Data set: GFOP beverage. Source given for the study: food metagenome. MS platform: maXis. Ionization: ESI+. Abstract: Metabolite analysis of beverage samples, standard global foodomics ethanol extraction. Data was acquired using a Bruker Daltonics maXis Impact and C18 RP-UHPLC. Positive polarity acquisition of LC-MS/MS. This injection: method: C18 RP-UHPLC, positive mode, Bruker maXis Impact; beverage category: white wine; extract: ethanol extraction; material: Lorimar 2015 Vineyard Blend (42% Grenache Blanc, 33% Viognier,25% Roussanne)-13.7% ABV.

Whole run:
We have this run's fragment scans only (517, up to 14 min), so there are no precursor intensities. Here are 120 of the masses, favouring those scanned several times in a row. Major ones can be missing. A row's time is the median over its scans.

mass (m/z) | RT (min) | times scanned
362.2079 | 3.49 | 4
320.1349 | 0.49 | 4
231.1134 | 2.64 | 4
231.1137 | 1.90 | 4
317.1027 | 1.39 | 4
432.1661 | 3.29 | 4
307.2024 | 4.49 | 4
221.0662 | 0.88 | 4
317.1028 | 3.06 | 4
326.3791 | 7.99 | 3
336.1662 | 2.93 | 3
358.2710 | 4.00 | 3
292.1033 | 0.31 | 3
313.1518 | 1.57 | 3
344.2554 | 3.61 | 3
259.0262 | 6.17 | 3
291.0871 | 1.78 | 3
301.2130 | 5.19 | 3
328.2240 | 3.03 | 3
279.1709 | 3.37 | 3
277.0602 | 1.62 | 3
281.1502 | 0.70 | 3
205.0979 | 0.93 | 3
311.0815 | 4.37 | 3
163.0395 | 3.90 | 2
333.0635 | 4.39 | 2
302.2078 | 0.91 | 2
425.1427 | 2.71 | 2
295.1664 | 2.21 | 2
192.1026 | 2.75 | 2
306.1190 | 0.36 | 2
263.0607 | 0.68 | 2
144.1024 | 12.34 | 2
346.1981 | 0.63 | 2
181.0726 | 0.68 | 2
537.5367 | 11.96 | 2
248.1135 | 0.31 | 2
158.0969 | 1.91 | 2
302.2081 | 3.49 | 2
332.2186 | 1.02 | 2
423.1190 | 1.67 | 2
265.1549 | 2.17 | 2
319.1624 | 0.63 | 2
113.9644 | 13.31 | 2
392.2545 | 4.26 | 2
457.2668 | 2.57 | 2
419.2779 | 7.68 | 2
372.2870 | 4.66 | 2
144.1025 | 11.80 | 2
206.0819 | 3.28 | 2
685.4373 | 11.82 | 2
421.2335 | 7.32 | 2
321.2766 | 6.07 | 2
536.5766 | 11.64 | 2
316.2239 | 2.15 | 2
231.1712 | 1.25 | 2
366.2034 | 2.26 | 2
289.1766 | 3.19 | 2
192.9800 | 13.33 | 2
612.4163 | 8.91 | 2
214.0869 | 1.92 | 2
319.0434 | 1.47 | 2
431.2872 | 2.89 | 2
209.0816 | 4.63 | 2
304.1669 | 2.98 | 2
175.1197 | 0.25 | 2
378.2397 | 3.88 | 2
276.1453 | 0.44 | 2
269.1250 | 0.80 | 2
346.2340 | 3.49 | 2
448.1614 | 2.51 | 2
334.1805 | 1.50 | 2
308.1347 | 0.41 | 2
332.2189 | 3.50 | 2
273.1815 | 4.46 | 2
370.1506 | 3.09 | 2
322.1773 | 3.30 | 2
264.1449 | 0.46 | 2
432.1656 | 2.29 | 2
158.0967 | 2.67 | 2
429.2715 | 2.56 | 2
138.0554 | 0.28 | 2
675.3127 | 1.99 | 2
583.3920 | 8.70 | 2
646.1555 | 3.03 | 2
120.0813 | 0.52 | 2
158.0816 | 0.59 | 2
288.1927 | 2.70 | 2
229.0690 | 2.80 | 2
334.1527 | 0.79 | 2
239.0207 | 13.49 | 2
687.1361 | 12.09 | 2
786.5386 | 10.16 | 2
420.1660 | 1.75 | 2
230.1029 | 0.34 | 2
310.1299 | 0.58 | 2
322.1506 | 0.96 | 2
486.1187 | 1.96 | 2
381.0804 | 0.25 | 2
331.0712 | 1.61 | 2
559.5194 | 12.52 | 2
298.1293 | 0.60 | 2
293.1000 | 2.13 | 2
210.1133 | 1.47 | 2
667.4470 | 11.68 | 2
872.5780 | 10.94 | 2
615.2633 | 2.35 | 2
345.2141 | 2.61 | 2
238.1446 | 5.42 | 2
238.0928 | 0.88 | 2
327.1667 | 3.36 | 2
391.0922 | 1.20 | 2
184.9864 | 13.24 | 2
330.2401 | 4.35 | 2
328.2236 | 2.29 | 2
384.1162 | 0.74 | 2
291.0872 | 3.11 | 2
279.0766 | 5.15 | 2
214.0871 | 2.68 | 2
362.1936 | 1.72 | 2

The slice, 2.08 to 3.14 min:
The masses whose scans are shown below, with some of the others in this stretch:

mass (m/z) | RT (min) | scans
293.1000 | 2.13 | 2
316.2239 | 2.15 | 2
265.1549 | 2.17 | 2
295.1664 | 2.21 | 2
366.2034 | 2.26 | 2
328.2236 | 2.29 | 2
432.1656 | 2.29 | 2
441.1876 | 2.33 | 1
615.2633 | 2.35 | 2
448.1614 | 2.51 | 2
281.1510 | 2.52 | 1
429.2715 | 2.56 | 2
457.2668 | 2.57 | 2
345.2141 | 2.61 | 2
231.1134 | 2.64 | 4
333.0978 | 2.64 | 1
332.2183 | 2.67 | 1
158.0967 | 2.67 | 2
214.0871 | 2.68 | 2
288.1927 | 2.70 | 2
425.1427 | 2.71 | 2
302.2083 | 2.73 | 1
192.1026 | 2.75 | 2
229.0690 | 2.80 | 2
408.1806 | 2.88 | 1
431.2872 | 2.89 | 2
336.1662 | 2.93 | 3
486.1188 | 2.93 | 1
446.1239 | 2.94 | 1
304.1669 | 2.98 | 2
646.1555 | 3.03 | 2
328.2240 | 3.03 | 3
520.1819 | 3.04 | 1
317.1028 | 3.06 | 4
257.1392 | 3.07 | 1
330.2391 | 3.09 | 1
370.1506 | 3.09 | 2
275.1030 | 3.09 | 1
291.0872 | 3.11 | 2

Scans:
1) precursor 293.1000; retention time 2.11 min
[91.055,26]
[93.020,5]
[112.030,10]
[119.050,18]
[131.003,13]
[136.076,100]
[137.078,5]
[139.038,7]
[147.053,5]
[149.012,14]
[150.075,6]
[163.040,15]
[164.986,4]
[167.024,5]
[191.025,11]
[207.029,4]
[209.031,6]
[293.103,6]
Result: By mass alone: 136.076 C8H10NO+, 91.055 C7H7+. Often a marker: 136.076 (tyrosine immonium), 91.055 (benzyl or tropylium); isomers are possible. Formula: undetermined. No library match.

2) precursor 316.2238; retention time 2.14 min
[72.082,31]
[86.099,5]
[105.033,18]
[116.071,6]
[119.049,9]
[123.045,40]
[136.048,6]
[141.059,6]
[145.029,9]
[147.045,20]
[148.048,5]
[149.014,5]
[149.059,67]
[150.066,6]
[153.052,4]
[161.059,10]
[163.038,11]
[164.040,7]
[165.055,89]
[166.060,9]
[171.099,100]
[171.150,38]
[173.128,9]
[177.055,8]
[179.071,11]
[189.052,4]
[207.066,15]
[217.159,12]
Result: Ion formula probably C15H30N3O4+. This spectrum alone may not be enough to confirm it.

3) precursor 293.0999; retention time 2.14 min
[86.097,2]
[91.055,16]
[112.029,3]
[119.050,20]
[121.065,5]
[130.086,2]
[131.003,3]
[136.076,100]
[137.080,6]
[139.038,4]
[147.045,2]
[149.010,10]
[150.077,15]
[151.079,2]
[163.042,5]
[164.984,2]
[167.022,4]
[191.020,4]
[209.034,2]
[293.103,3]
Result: By mass alone: 136.076 C8H10NO+, 91.055 C7H7+. Often a marker: 136.076 (tyrosine immonium), 91.055 (benzyl or tropylium); isomers are possible. Formula: undetermined. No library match.

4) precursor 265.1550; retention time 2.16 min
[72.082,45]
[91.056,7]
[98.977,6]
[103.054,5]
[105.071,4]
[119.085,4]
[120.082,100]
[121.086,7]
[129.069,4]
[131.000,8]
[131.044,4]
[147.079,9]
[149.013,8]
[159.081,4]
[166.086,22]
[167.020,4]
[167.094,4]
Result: [M+H]+ of C14H20N2O3; best candidate, uncertain: Feruloylputrescine, COc1cc(C=CC(=O)NCCCCN)ccc1O. A better scan would help confirm this.
Structure candidates for C14H20N2O3 [M+H]+, most likely first:
- Feruloylputrescine, COc1cc(C=CC(=O)NCCCCN)ccc1O 59%
- none of these 41%

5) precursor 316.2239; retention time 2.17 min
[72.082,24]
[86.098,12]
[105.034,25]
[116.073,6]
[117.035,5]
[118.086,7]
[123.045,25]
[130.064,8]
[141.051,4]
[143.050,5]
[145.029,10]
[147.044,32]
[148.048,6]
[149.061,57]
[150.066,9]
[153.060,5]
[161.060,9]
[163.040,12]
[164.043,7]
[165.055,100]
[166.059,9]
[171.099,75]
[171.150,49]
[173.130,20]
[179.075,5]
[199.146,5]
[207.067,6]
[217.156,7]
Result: Ion formula probably C15H30N3O4+. This spectrum alone may not be enough to confirm it.

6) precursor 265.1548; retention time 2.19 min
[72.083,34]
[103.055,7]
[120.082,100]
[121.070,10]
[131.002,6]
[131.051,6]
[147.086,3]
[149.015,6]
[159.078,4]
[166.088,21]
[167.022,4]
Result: By mass alone: 120.082 C8H10N+, 103.055 C8H7+. Often a marker: 120.082 (phenylalanine immonium); isomers are possible. Formula: undetermined. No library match.

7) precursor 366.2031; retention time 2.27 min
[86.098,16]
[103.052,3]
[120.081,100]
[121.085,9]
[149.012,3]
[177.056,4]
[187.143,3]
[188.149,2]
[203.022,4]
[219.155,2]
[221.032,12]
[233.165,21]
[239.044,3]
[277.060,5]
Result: Likely formula C18H27N3O5 ([M+H]+, ion C18H28N3O5+). Class: Polypeptides.
Structure candidates for C18H27N3O5 [M+H]+, most likely first:
- Phe-Leu-Ser, CC(C)CC(NC(=O)C(N)Cc1ccccc1)C(=O)NC(CO)C(=O)O 7%
- Phe-Ile-Ser, CCC(C)C(NC(=O)C(N)Cc1ccccc1)C(=O)NC(CO)C(=O)O 5%
- none of these 88%

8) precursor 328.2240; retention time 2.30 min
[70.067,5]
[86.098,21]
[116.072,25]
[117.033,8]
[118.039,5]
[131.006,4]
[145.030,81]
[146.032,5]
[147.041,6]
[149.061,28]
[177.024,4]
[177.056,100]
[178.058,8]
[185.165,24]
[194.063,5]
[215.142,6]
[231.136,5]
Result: Ion formula probably C16H30N3O4+. This spectrum alone may not be enough to confirm it.

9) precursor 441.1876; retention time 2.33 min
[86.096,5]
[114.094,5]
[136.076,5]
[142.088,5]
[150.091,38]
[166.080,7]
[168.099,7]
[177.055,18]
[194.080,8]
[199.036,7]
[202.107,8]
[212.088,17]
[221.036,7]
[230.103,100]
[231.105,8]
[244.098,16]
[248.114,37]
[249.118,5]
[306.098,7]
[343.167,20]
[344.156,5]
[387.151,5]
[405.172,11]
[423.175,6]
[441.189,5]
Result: Likely formula C20H28N2O9 ([M+H]+, ion C20H29N2O9+). Class: Carboxylic acids and derivatives.

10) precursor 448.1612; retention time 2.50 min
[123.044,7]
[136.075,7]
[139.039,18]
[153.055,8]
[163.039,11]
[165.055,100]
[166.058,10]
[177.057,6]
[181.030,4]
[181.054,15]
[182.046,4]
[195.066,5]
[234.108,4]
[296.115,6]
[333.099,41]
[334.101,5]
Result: By mass alone: 153.055 C8H9O3+, 123.044 C7H7O2+. Formula: undetermined. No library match.

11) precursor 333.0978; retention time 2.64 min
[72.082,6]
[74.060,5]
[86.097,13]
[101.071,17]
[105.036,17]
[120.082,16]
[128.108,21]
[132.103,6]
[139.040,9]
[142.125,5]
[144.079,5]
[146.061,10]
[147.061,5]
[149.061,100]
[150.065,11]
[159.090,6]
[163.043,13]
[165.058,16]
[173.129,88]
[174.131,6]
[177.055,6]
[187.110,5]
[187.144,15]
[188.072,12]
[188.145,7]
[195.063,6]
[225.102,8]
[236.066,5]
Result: By mass alone: 173.129 C8H17N2O2+, 101.071 C4H9N2O+, 86.097 C5H12N+, 74.060 C3H8NO+, 72.082 C4H10N+. Formula: undetermined. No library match.

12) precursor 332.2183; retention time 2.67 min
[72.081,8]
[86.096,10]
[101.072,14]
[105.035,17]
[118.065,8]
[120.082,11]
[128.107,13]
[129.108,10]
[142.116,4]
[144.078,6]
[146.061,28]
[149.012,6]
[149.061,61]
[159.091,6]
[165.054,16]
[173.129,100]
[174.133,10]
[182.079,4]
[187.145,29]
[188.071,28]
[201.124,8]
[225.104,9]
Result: By mass alone: 120.082 C8H10N+, 101.072 C4H9N2O+, 86.096 C5H12N+, 72.081 C4H10N+. Tentative formulas, best first: C15H30N3O5+ 0.10. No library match.

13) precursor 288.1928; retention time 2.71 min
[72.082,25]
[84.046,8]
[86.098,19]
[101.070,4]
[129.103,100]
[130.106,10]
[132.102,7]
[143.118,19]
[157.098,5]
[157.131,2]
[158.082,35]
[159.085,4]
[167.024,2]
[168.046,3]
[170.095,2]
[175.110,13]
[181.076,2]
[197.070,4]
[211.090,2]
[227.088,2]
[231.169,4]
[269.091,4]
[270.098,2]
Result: Ion formula probably C13H26N3O4+. This spectrum alone may not be enough to confirm it.

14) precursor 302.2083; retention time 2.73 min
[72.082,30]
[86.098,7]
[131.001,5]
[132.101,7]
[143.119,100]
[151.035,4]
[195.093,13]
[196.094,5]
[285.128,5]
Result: Ion formula probably C14H28N3O4+. This spectrum alone may not be enough to confirm it.

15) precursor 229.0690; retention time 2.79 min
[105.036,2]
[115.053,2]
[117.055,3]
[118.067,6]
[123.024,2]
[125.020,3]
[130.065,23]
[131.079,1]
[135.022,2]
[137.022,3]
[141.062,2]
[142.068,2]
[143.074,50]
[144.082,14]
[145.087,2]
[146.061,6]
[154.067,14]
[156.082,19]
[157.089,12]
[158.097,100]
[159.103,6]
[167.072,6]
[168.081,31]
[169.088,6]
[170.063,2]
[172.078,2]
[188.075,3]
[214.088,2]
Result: Formula: undetermined. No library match.

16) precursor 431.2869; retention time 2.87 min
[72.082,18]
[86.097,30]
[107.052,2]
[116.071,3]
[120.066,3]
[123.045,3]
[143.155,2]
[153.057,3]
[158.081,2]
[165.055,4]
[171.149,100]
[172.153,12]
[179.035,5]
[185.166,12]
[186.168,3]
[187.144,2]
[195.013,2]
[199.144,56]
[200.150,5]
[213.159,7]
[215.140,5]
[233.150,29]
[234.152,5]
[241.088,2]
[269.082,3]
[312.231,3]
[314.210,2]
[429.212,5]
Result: Likely formula C20H38N4O6 ([M+H]+, ion C20H39N4O6+).
Structure candidates for C20H38N4O6 [M+H]+, most likely first:
- CC(C)CC(NC(=O)C(NC(=O)C(N)C(C)C)C(C)C)C(=O)NC(C(=O)O)C(C)O (in silico) 8%
- CCC(C)C(NC(=O)C(NC(=O)C(N)C(C)C)C(C)C)C(=O)NC(C(=O)O)C(C)O (in silico) 5%
- none of these 87%

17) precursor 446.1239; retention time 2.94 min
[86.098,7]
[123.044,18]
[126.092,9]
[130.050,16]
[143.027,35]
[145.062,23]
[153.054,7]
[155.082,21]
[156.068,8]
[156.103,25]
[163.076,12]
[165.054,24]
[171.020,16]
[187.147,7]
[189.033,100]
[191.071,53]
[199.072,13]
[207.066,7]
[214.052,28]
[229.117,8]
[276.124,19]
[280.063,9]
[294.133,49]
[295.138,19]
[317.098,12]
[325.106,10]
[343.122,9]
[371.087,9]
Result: By mass alone: 156.103 C8H14NO2+, 155.082 C7H11N2O2+, 130.050 C5H8NO3+, 126.092 C7H12NO+. Formula: undetermined. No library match.

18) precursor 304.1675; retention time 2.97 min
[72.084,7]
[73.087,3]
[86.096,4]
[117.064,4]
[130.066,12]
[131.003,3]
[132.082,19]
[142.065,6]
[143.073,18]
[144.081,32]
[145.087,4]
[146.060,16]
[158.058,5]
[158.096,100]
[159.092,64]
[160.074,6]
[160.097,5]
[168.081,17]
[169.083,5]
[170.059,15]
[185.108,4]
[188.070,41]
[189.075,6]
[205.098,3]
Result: [M+H]+ of C16H21N3O3; a weak lead is tryptophylvaline, CC(C)C(NC(=O)C(N)Cc1c[nH]c2ccccc12)C(=O)O or something close to it. Class: Carboxylic acids and derivatives. A better scan would help confirm this.

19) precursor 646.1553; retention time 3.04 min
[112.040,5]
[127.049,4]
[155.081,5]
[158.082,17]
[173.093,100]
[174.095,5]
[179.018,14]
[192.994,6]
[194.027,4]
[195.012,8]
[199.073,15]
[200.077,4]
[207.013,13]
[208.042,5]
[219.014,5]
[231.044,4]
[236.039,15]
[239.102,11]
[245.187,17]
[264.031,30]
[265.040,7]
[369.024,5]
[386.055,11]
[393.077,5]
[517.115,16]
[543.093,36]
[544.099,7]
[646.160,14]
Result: By mass alone: 173.093 C7H13N2O3+, 158.082 C7H12NO3+. Formula: undetermined. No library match.

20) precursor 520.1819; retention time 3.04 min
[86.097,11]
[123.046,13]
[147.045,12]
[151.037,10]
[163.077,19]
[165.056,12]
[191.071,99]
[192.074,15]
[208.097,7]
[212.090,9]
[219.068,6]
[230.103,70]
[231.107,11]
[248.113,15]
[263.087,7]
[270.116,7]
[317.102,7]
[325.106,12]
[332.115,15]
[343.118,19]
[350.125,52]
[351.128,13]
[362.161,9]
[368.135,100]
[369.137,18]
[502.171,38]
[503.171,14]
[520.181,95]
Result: Neutral losses: H2O to 502.171. Likely formula C25H29NO11 ([M+H]+, ion C25H30NO11+).

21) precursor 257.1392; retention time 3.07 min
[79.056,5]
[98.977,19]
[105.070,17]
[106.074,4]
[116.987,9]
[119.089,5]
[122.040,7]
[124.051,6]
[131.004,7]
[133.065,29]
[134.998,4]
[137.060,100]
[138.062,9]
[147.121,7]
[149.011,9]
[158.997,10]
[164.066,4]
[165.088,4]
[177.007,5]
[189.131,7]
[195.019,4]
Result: Likely formula C13H20O5 ([M+H]+, ion C13H21O5+).

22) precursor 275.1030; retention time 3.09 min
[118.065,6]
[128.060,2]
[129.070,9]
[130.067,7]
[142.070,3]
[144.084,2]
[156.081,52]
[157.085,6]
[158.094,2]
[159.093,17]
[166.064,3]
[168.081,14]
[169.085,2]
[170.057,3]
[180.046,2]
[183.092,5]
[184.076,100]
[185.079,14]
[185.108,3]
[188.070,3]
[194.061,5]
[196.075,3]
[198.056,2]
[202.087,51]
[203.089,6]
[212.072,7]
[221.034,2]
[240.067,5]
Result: By mass alone: 159.093 C10H11N2+, 156.081 C11H10N+, 118.065 C8H8N+. Often a marker: 159.093 (tryptophan immonium); isomers are possible. Tentative formulas, best first: C14H15N2O4+ 0.61. The first would be C14H14N2O4 as [M+H]+. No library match.

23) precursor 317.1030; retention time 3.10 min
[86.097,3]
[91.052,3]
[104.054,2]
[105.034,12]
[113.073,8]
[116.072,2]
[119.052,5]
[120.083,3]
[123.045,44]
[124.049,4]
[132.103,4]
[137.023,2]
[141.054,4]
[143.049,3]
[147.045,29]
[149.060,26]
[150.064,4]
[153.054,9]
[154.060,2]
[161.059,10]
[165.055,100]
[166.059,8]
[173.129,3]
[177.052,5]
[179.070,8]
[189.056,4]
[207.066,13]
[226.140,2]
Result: Likely formula C17H16O6 ([M+H]+, ion C17H17O6+).

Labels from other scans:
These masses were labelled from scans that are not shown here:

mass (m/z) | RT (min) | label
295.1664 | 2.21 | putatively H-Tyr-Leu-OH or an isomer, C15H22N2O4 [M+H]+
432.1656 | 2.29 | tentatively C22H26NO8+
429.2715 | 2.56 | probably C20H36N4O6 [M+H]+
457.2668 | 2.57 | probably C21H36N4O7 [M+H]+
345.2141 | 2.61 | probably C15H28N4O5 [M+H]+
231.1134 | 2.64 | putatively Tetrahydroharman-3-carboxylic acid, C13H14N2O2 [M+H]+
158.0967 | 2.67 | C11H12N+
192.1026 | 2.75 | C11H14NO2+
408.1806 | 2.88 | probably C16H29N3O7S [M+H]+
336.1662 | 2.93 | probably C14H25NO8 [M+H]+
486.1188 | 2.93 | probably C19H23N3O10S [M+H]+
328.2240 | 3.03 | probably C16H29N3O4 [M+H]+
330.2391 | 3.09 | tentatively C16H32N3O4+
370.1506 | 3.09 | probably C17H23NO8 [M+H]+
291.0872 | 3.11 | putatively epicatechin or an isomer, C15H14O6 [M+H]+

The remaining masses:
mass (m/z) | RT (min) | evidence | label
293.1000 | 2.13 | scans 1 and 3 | unassigned
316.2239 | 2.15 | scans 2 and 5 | tentatively C15H30N3O4+
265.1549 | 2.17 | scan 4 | tentatively Feruloylputrescine, C14H20N2O3 [M+H]+
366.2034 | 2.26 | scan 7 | probably C18H27N3O5 [M+H]+
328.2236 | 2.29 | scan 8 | tentatively C16H30N3O4+
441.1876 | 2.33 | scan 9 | probably C20H28N2O9 [M+H]+
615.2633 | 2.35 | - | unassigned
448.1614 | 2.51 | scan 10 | unassigned
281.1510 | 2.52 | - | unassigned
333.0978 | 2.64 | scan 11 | unassigned
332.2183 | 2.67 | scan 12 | unassigned
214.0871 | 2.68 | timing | probably [M+H-NH3]+ of the molecule that gives 231.1134 (putatively Tetrahydroharman-3-carboxylic acid)
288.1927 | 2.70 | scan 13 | tentatively C13H26N3O4+
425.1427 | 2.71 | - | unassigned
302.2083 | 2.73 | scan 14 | tentatively C14H28N3O4+
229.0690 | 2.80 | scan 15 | unassigned
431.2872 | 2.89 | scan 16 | probably C20H38N4O6 [M+H]+
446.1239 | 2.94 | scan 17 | unassigned
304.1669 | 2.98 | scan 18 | tentatively tryptophylvaline or an isomer, C16H21N3O3 [M+H]+
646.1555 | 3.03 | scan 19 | unassigned
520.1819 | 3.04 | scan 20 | probably C25H29NO11 [M+H]+
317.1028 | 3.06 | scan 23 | probably C17H16O6 [M+H]+
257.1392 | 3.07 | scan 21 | probably C13H20O5 [M+H]+
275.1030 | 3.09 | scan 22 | unassigned

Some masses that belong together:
- At 2.64 min, 2 masses probably come from one molecule, putatively Tetrahydroharman-3-carboxylic acid (C13H14N2O2): 231.1134 [M+H]+ and 214.0871 [M+H-NH3]+.